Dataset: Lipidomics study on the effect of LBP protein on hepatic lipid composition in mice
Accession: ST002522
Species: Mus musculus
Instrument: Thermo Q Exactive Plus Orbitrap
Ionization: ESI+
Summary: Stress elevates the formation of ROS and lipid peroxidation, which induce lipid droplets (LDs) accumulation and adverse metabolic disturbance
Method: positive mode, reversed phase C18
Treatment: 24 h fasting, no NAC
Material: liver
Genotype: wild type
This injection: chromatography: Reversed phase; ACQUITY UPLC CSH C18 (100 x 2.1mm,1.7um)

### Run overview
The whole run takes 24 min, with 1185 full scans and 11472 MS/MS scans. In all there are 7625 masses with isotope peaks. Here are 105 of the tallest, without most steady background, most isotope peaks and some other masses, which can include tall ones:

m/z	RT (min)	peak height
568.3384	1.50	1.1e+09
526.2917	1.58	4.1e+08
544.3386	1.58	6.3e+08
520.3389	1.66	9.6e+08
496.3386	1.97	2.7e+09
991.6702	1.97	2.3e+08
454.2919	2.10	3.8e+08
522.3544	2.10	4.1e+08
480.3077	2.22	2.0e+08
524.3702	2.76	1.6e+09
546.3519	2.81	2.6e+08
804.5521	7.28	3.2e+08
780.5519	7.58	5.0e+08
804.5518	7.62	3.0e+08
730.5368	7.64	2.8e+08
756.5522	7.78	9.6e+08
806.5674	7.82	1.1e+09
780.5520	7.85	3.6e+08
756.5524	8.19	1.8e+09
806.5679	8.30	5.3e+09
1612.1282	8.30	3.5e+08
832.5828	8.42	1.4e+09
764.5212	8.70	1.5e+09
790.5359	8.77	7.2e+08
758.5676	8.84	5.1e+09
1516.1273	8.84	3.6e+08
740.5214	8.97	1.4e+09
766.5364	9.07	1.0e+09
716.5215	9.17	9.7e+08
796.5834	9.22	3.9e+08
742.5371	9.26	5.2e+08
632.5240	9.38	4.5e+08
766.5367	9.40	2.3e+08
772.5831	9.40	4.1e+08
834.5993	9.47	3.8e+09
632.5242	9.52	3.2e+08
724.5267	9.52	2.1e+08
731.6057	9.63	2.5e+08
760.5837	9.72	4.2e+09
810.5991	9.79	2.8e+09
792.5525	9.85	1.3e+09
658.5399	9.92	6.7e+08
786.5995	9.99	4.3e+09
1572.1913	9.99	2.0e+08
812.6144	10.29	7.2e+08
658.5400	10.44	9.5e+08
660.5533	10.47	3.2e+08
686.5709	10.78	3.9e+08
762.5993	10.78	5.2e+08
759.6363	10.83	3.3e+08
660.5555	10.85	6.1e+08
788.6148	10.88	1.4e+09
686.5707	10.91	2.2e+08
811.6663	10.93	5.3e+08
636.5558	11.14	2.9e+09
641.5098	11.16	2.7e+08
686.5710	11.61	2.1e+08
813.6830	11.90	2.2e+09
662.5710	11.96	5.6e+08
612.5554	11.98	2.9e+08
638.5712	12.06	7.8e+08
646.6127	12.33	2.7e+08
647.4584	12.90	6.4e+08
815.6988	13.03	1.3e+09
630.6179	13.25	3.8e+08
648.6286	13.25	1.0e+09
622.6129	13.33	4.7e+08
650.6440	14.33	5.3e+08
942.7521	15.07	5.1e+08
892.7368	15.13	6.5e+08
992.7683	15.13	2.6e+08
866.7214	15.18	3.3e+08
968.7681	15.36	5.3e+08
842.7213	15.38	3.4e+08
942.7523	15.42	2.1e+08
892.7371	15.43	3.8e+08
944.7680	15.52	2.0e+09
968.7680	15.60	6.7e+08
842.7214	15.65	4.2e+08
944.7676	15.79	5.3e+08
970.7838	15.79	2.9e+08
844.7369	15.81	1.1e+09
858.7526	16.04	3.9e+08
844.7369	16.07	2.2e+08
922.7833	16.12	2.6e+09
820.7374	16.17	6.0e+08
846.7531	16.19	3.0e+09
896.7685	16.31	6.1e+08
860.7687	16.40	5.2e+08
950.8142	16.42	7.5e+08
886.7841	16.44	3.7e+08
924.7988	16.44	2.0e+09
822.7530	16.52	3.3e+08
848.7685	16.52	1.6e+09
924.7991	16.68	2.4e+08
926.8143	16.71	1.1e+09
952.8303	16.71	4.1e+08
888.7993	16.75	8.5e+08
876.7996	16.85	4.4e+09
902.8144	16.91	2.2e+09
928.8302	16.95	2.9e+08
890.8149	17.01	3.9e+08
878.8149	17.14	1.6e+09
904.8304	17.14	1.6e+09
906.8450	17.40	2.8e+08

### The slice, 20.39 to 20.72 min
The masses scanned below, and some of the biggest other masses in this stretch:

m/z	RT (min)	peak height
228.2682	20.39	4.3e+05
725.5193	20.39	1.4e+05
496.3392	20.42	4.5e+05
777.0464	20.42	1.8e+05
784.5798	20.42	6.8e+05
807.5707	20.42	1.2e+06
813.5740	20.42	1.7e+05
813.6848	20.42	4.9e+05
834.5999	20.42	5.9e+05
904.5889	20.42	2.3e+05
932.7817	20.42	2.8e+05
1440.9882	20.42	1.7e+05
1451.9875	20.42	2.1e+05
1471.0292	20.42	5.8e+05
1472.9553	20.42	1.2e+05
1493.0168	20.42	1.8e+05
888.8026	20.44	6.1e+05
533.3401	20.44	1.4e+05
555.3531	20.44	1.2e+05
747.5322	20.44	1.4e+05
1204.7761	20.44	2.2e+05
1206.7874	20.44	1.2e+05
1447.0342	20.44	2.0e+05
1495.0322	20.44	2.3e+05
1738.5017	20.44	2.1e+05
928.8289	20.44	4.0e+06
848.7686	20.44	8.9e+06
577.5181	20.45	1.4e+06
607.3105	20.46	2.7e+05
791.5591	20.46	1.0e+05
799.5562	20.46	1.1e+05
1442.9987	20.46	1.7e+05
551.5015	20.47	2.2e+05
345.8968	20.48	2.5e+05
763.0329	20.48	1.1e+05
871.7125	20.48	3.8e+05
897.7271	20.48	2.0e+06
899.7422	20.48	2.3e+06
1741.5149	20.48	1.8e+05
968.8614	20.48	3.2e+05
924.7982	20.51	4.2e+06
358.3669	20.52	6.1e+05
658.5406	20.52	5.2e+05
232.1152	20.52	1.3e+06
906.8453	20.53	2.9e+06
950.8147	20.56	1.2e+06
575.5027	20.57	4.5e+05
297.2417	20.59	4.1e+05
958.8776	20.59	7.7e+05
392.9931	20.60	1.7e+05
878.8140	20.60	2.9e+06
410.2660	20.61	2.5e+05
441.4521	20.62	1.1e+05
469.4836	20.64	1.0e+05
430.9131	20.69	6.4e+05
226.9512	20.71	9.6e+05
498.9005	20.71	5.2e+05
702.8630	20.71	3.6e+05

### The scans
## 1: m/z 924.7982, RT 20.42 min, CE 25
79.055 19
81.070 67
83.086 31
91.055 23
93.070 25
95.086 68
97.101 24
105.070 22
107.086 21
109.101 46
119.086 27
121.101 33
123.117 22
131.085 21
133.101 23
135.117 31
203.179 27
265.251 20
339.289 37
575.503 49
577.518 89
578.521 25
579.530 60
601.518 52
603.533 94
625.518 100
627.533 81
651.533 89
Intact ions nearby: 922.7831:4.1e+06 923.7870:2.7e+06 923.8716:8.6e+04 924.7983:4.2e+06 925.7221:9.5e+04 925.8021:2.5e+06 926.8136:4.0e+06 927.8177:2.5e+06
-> Lipid: TG 56:6 (C59H102O6, [M+NH4]+). Sum composition; the individual chains are not resolved.
Peak assignments:
  625.518 C41H69O4+
  603.533 C39H71O4+
  601.518 C39H69O4+
  577.518 C37H69O4+
  575.503 C37H67O4+
  339.289 C21H39O3+
  203.179 C15H23+
  135.117 C10H15+
  133.101 C10H13+
  131.085 C10H11+
  123.117 C9H15+
  121.101 C9H13+
  119.086 C9H11+
  109.101 C8H13+
  107.086 C8H11+
  105.070 C8H9+
  97.101 C7H13+
  95.086 C7H11+
  93.070 C7H9+
  91.055 C7H7+
  83.086 C6H11+
  81.070 C6H9+
  79.055 C6H7+

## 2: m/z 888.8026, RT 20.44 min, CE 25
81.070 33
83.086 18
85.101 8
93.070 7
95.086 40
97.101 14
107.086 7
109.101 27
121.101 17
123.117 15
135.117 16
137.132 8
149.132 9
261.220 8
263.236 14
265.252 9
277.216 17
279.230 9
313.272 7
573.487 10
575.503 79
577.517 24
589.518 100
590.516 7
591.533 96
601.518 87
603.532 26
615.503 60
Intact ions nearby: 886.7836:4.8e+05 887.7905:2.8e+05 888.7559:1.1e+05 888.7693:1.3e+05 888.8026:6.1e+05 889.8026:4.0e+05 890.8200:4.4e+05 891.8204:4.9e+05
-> Lipid: TG 53:3 (C56H102O6, [M+NH4]+).
Peak assignments:
  601.518 C39H69O4+
  590.516 C37H68NO4+
  589.518 C38H69O4+
  575.503 C37H67O4+
  573.487 C37H65O4+
  277.216 C18H29O2+
  137.132 C10H17+
  135.117 C10H15+
  123.117 C9H15+
  121.101 C9H13+
  109.101 C8H13+
  107.086 C8H11+
  97.101 C7H13+
  95.086 C7H11+
  93.070 C7H9+
  85.101 C6H13+
  83.086 C6H11+
  81.070 C6H9+

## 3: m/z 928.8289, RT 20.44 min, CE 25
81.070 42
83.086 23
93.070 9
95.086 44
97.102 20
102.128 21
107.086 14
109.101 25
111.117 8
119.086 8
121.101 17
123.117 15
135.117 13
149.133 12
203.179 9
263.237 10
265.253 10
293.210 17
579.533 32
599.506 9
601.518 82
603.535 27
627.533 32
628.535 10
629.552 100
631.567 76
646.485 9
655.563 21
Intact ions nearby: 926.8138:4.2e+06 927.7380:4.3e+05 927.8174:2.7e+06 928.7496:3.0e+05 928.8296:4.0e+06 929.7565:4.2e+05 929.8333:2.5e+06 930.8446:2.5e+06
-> Composition C59H110NO6+; not identified further. Estimated probability 0.99. Class: Glycerolipids.
Peak assignments:
  631.567 C41H75O4+
  629.552 C41H73O4+
  603.535 C39H71O4+
  601.518 C39H69O4+
  599.506 C39H67O4+
  265.253 C18H33O+
  263.237 C18H31O+
  203.179 C15H23+
  149.133 C11H17+
  135.117 C10H15+
  123.117 C9H15+
  121.101 C9H13+
  119.086 C9H11+
  111.117 C8H15+
  109.101 C8H13+
  107.086 C8H11+
  97.102 C7H13+
  95.086 C7H11+
  93.070 C7H9+
  83.086 C6H11+
  81.070 C6H9+

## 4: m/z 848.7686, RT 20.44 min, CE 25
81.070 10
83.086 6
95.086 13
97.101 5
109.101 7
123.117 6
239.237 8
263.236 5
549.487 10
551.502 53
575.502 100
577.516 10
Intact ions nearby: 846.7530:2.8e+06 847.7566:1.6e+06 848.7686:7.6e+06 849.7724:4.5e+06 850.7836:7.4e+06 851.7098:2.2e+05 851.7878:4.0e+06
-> [M+NH4]+ of TG 50:2, C53H98O6 (rule-based lipid annotation).
Peak assignments:
  575.502 C37H67O4+
  551.502 C35H67O4+
  549.487 C35H65O4+
  263.236 C18H31O+
  239.237 C16H31O+
  123.117 C9H15+
  109.101 C8H13+
  97.101 C7H13+
  95.086 C7H11+
  83.086 C6H11+
  81.070 C6H9+

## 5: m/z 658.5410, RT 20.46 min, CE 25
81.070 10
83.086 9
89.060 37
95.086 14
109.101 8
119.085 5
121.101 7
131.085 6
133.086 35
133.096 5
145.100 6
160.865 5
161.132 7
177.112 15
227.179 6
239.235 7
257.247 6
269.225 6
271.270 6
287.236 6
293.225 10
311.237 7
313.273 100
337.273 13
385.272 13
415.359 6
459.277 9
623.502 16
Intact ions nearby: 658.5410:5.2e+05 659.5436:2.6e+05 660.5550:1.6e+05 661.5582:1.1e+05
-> Composition C41H72NO5+; not identified further. Estimated probability 0.98. Class: Glycerolipids.
Peak assignments:
  623.502 C41H67O4+ loss of H2O + NH3
  415.359 C28H47O2+
  337.273 C21H37O3+
  311.237 C22H31O+
  257.247 C16H33O2+
  227.179 C17H23+
  131.085 C10H11+
  121.101 C9H13+
  119.085 C9H11+
  109.101 C8H13+
  95.086 C7H11+
  83.086 C6H11+
  81.070 C6H9+

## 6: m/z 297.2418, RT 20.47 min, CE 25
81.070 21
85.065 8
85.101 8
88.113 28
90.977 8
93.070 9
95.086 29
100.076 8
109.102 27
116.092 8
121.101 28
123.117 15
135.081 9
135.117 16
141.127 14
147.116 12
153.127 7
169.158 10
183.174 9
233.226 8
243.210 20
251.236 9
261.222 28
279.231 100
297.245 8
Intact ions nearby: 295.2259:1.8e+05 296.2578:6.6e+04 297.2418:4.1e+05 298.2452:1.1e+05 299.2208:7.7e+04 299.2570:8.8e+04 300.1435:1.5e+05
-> Composition C18H33O3+; not identified further. Estimated probability 1.00.
Peak assignments:
  297.245 precursor
  261.222 C18H29O+ loss of 2 H2O
  251.236 C17H31O+ loss of CH2O2
  243.210 C18H27+ loss of 3 H2O
  233.226 C17H29+ loss of CH2O2 + H2O
  183.174 C12H23O+
  169.158 C11H21O+
  153.127 C10H17O+
  147.116 C11H15+
  141.127 C9H17O+
  135.117 C10H15+
  135.081 C9H11O+
  123.117 C9H15+
  121.101 C9H13+
  109.102 C8H13+
  95.086 C7H11+
  93.070 C7H9+
  85.101 C6H13+
  85.065 C5H9O+
  81.070 C6H9+

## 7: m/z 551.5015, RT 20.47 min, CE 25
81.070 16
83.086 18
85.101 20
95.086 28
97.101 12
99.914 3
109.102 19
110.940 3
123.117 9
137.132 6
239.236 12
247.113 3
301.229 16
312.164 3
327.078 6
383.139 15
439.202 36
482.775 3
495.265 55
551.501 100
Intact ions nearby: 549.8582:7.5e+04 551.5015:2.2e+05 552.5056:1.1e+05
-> Composition C35H67O4+; not identified further. A better scan would help confirm this.

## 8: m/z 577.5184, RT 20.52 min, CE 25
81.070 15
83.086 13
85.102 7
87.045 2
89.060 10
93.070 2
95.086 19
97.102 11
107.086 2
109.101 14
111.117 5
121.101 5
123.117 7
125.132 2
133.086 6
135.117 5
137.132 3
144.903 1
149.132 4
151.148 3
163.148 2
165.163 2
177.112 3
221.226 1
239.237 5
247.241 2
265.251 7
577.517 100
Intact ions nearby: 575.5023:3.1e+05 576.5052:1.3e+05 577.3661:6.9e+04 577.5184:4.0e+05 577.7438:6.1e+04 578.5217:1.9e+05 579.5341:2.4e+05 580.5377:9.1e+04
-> Composition C37H69O4+; not identified further. Estimated probability 1.00. Class: Glycerolipids.
Peak assignments:
  577.517 precursor
  239.237 C16H31O+
  165.163 C12H21+
  163.148 C12H19+
  151.148 C11H19+
  149.132 C11H17+
  137.132 C10H17+
  135.117 C10H15+
  125.132 C9H17+
  123.117 C9H15+
  121.101 C9H13+
  111.117 C8H15+
  109.101 C8H13+
  107.086 C8H11+
  97.102 C7H13+
  95.086 C7H11+
  93.070 C7H9+
  87.045 C4H7O2+
  85.102 C6H13+
  83.086 C6H11+
  81.070 C6H9+

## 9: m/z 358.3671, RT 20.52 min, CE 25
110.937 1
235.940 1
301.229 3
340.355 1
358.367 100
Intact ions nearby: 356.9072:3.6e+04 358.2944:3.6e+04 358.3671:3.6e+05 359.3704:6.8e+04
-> Best ion formula, uncertain: C22H48NO2+. A better scan would help confirm this.

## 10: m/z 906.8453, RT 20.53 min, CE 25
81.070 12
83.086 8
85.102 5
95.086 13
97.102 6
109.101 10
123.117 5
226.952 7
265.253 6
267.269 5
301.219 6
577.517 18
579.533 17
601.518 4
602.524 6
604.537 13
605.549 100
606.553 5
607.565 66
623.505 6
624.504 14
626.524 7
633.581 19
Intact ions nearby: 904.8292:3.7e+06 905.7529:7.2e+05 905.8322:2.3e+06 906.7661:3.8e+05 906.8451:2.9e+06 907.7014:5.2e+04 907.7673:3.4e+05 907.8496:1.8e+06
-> [M+NH4]+ of TG 54:1, C57H108O6 (rule-based lipid annotation).
Peak assignments:
  633.581 C41H77O4+
  607.565 C39H75O4+
  605.549 C39H73O4+
  267.269 C18H35O+
  265.253 C18H33O+
  123.117 C9H15+
  109.101 C8H13+
  97.102 C7H13+
  95.086 C7H11+
  85.102 C6H13+
  83.086 C6H11+
  81.070 C6H9+

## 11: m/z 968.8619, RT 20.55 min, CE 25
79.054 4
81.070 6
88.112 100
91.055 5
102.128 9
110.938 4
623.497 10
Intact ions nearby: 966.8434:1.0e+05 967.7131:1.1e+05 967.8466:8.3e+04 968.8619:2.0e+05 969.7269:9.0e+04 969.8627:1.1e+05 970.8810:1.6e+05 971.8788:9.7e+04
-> Composition C62H114NO6+; not identified further. Estimated probability 0.96. Class: Glycerolipids.
Peak assignments:
  91.055 C7H7+
  81.070 C6H9+
  79.054 C6H7+

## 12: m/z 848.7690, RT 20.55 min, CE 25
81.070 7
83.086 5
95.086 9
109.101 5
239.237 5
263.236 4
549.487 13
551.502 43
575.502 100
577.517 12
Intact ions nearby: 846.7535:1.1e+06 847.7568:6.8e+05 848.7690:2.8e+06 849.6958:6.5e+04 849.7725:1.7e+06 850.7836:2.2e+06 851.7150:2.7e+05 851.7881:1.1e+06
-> [M+NH4]+ of TG 50:2, C53H98O6 (rule-based lipid annotation).
Peak assignments:
  575.502 C37H67O4+
  551.502 C35H67O4+
  549.487 C35H65O4+
  263.236 C18H31O+
  239.237 C16H31O+
  109.101 C8H13+
  95.086 C7H11+
  83.086 C6H11+
  81.070 C6H9+

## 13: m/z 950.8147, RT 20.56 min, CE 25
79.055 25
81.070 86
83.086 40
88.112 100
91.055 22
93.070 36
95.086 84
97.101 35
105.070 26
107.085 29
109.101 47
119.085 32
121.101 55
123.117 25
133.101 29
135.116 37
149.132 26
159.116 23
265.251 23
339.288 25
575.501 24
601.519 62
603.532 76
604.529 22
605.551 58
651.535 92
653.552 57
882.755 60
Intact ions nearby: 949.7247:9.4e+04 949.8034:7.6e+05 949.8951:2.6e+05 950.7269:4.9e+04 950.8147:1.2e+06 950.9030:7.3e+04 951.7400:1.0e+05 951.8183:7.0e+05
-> Composition C61H108NO6+; not identified further. Estimated probability 0.98. Class: Glycerolipids.
Peak assignments:
  882.755 C56H100NO6+ loss of C5H8
  653.552 C43H73O4+
  651.535 C43H71O4+
  605.551 C39H73O4+
  604.529 C38H70NO4+
  601.519 C39H69O4+
  149.132 C11H17+
  135.116 C10H15+
  133.101 C10H13+
  123.117 C9H15+
  121.101 C9H13+
  119.085 C9H11+
  109.101 C8H13+
  107.085 C8H11+
  105.070 C8H9+
  97.101 C7H13+
  95.086 C7H11+
  93.070 C7H9+
  91.055 C7H7+
  83.086 C6H11+
  81.070 C6H9+
  79.055 C6H7+

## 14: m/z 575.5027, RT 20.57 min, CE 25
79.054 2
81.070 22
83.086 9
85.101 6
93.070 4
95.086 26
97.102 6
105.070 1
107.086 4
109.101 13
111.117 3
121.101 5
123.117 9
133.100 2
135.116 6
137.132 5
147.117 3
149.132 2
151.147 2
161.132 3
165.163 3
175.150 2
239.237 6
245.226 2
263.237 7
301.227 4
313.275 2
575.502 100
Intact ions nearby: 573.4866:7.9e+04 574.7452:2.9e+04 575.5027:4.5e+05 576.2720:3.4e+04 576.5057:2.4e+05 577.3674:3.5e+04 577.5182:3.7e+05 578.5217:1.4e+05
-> Best ion formula, uncertain: C37H67O4+.
Peak assignments:
  575.502 precursor
  313.275 C19H37O3+
  263.237 C18H31O+
  239.237 C16H31O+
  165.163 C12H21+
  161.132 C12H17+
  149.132 C11H17+
  147.117 C11H15+
  137.132 C10H17+
  135.116 C10H15+
  123.117 C9H15+
  121.101 C9H13+
  111.117 C8H15+
  109.101 C8H13+
  107.086 C8H11+
  105.070 C8H9+
  97.102 C7H13+
  95.086 C7H11+
  93.070 C7H9+
  85.101 C6H13+
  83.086 C6H11+
  81.070 C6H9+
  79.054 C6H7+

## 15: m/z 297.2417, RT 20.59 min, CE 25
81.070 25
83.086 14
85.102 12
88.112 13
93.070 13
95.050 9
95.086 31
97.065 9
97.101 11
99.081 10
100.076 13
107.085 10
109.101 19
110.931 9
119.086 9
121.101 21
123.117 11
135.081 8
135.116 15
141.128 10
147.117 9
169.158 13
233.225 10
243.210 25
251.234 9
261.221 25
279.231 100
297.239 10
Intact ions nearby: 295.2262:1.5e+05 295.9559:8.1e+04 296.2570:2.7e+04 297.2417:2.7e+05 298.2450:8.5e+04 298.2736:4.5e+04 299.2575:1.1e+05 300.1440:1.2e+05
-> Composition C18H33O3+; not identified further. Estimated probability 1.00.
Peak assignments:
  279.231 C18H31O2+ loss of H2O
  169.158 C11H21O+
  147.117 C11H15+
  141.128 C9H17O+
  135.116 C10H15+
  135.081 C9H11O+
  123.117 C9H15+
  121.101 C9H13+
  119.086 C9H11+
  109.101 C8H13+
  107.085 C8H11+
  99.081 C6H11O+
  97.101 C7H13+
  97.065 C6H9O+
  95.086 C7H11+
  95.050 C6H7O+
  93.070 C7H9+
  85.102 C6H13+
  83.086 C6H11+
  81.070 C6H9+

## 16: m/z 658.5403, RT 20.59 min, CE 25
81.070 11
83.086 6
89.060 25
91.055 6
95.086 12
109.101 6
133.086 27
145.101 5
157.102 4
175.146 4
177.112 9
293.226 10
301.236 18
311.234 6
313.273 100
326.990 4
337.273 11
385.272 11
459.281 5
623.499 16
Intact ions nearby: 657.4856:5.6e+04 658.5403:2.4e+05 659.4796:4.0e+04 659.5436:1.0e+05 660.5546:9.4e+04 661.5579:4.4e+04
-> Composition C41H72NO5+; not identified further.

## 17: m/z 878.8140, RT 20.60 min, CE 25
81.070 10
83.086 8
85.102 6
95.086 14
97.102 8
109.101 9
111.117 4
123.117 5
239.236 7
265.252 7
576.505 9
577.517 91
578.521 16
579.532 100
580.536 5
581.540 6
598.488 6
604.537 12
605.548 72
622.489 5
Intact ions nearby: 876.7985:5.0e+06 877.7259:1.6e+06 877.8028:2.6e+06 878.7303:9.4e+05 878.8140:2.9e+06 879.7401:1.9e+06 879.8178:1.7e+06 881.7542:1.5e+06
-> triacylglycerol; TG 52:1; C55H104O6; [M+NH4]+.
Peak assignments:
  265.252 C18H33O+
  123.117 C9H15+
  111.117 C8H15+
  109.101 C8H13+
  97.102 C7H13+
  95.086 C7H11+
  85.102 C6H13+
  83.086 C6H11+
  81.070 C6H9+

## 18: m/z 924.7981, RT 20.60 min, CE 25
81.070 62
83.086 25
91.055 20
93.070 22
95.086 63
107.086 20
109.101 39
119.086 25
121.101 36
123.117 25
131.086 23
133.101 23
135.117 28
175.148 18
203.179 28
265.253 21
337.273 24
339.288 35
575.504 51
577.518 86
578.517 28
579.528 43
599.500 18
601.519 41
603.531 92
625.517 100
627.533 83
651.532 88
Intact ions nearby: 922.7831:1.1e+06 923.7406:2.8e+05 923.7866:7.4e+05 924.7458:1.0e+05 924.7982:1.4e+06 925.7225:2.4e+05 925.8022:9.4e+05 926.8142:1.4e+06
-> Composition C59H106NO6+; not identified further. Estimated probability 0.98. Class: Glycerolipids.
Peak assignments:
  627.533 C41H71O4+
  601.519 C39H69O4+
  578.517 C36H68NO4+
  577.518 C37H69O4+
  575.504 C37H67O4+
  337.273 C21H37O3+
  265.253 C18H33O+
  175.148 C13H19+
  135.117 C10H15+
  133.101 C10H13+
  131.086 C10H11+
  123.117 C9H15+
  121.101 C9H13+
  119.086 C9H11+
  109.101 C8H13+
  107.086 C8H11+
  95.086 C7H11+
  93.070 C7H9+
  91.055 C7H7+
  83.086 C6H11+
  81.070 C6H9+

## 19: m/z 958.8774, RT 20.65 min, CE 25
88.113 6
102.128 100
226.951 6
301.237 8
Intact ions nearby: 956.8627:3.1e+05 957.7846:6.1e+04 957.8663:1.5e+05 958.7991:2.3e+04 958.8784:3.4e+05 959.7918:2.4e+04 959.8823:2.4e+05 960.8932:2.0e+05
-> Best ion formula, uncertain: C61H116NO6+. Estimated probability 0.61.
Peak assignments:
  301.237 C17H33O4+

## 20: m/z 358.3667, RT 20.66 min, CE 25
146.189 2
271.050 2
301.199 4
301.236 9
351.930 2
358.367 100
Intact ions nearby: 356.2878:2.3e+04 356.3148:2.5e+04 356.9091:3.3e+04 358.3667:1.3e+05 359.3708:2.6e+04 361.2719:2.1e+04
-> Best ion formula, uncertain: C22H48NO2+.

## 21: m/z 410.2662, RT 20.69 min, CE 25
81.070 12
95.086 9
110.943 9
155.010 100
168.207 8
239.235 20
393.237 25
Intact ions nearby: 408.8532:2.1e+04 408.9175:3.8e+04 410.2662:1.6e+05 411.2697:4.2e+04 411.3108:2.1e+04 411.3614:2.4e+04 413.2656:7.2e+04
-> Candidate ion formulas, none certain: C19H41NO6P+, score 0.68. If C19H41NO6P+: fragment formulas: 155.010 C3H8O5P+, 95.086 C7H11+, 81.070 C6H9+. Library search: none.

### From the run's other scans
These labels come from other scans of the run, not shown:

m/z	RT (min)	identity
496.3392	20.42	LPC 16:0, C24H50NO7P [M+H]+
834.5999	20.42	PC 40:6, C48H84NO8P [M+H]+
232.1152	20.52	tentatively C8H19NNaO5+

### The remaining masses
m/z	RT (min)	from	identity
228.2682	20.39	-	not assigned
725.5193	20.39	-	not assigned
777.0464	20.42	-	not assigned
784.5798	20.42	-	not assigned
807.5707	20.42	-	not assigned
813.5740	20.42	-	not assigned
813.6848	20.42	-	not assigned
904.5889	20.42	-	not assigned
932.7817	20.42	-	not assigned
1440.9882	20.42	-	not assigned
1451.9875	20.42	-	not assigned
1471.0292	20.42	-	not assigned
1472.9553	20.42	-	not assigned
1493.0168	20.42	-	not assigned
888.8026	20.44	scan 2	TG 53:3, C56H102O6 [M+NH4]+
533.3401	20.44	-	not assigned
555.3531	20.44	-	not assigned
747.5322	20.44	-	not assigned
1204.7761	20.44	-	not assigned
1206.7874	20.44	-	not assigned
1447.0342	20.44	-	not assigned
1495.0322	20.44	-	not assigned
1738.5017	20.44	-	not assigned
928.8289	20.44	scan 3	C59H110NO6+
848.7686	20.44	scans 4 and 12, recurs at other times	TG 50:2, C53H98O6 [M+NH4]+ (perhaps background, or a peak's tail)
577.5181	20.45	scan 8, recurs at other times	C37H69O4+ (perhaps background, or a peak's tail)
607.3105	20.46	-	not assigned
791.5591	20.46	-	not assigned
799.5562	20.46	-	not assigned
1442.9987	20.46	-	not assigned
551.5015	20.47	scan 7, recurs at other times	probably C35H67O4+ (perhaps background, or a peak's tail)
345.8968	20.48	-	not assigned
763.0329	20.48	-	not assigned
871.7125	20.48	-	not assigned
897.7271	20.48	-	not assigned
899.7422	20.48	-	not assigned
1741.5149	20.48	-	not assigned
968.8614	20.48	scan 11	C62H114NO6+
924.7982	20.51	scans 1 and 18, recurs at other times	TG 56:6, C59H102O6 [M+NH4]+ (perhaps background, or a peak's tail)
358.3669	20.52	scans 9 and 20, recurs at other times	tentatively C22H48NO2+ (perhaps background, or a peak's tail)
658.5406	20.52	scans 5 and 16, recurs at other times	C41H72NO5+ (perhaps background, or a peak's tail)
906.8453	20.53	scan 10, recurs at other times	TG 54:1, C57H108O6 [M+NH4]+ (perhaps background, or a peak's tail)
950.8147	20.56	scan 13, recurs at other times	C61H108NO6+ (perhaps background, or a peak's tail)
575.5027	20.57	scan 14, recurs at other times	tentatively C37H67O4+ (perhaps background, or a peak's tail)
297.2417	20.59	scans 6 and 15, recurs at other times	C18H33O3+ (perhaps background, or a peak's tail)
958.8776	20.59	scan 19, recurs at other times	tentatively C61H116NO6+ (perhaps background, or a peak's tail)
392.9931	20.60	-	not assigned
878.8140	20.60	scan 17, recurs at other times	TG 52:1, C55H104O6 [M+NH4]+ (perhaps background, or a peak's tail)
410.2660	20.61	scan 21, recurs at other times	not assigned (perhaps background, or a peak's tail)
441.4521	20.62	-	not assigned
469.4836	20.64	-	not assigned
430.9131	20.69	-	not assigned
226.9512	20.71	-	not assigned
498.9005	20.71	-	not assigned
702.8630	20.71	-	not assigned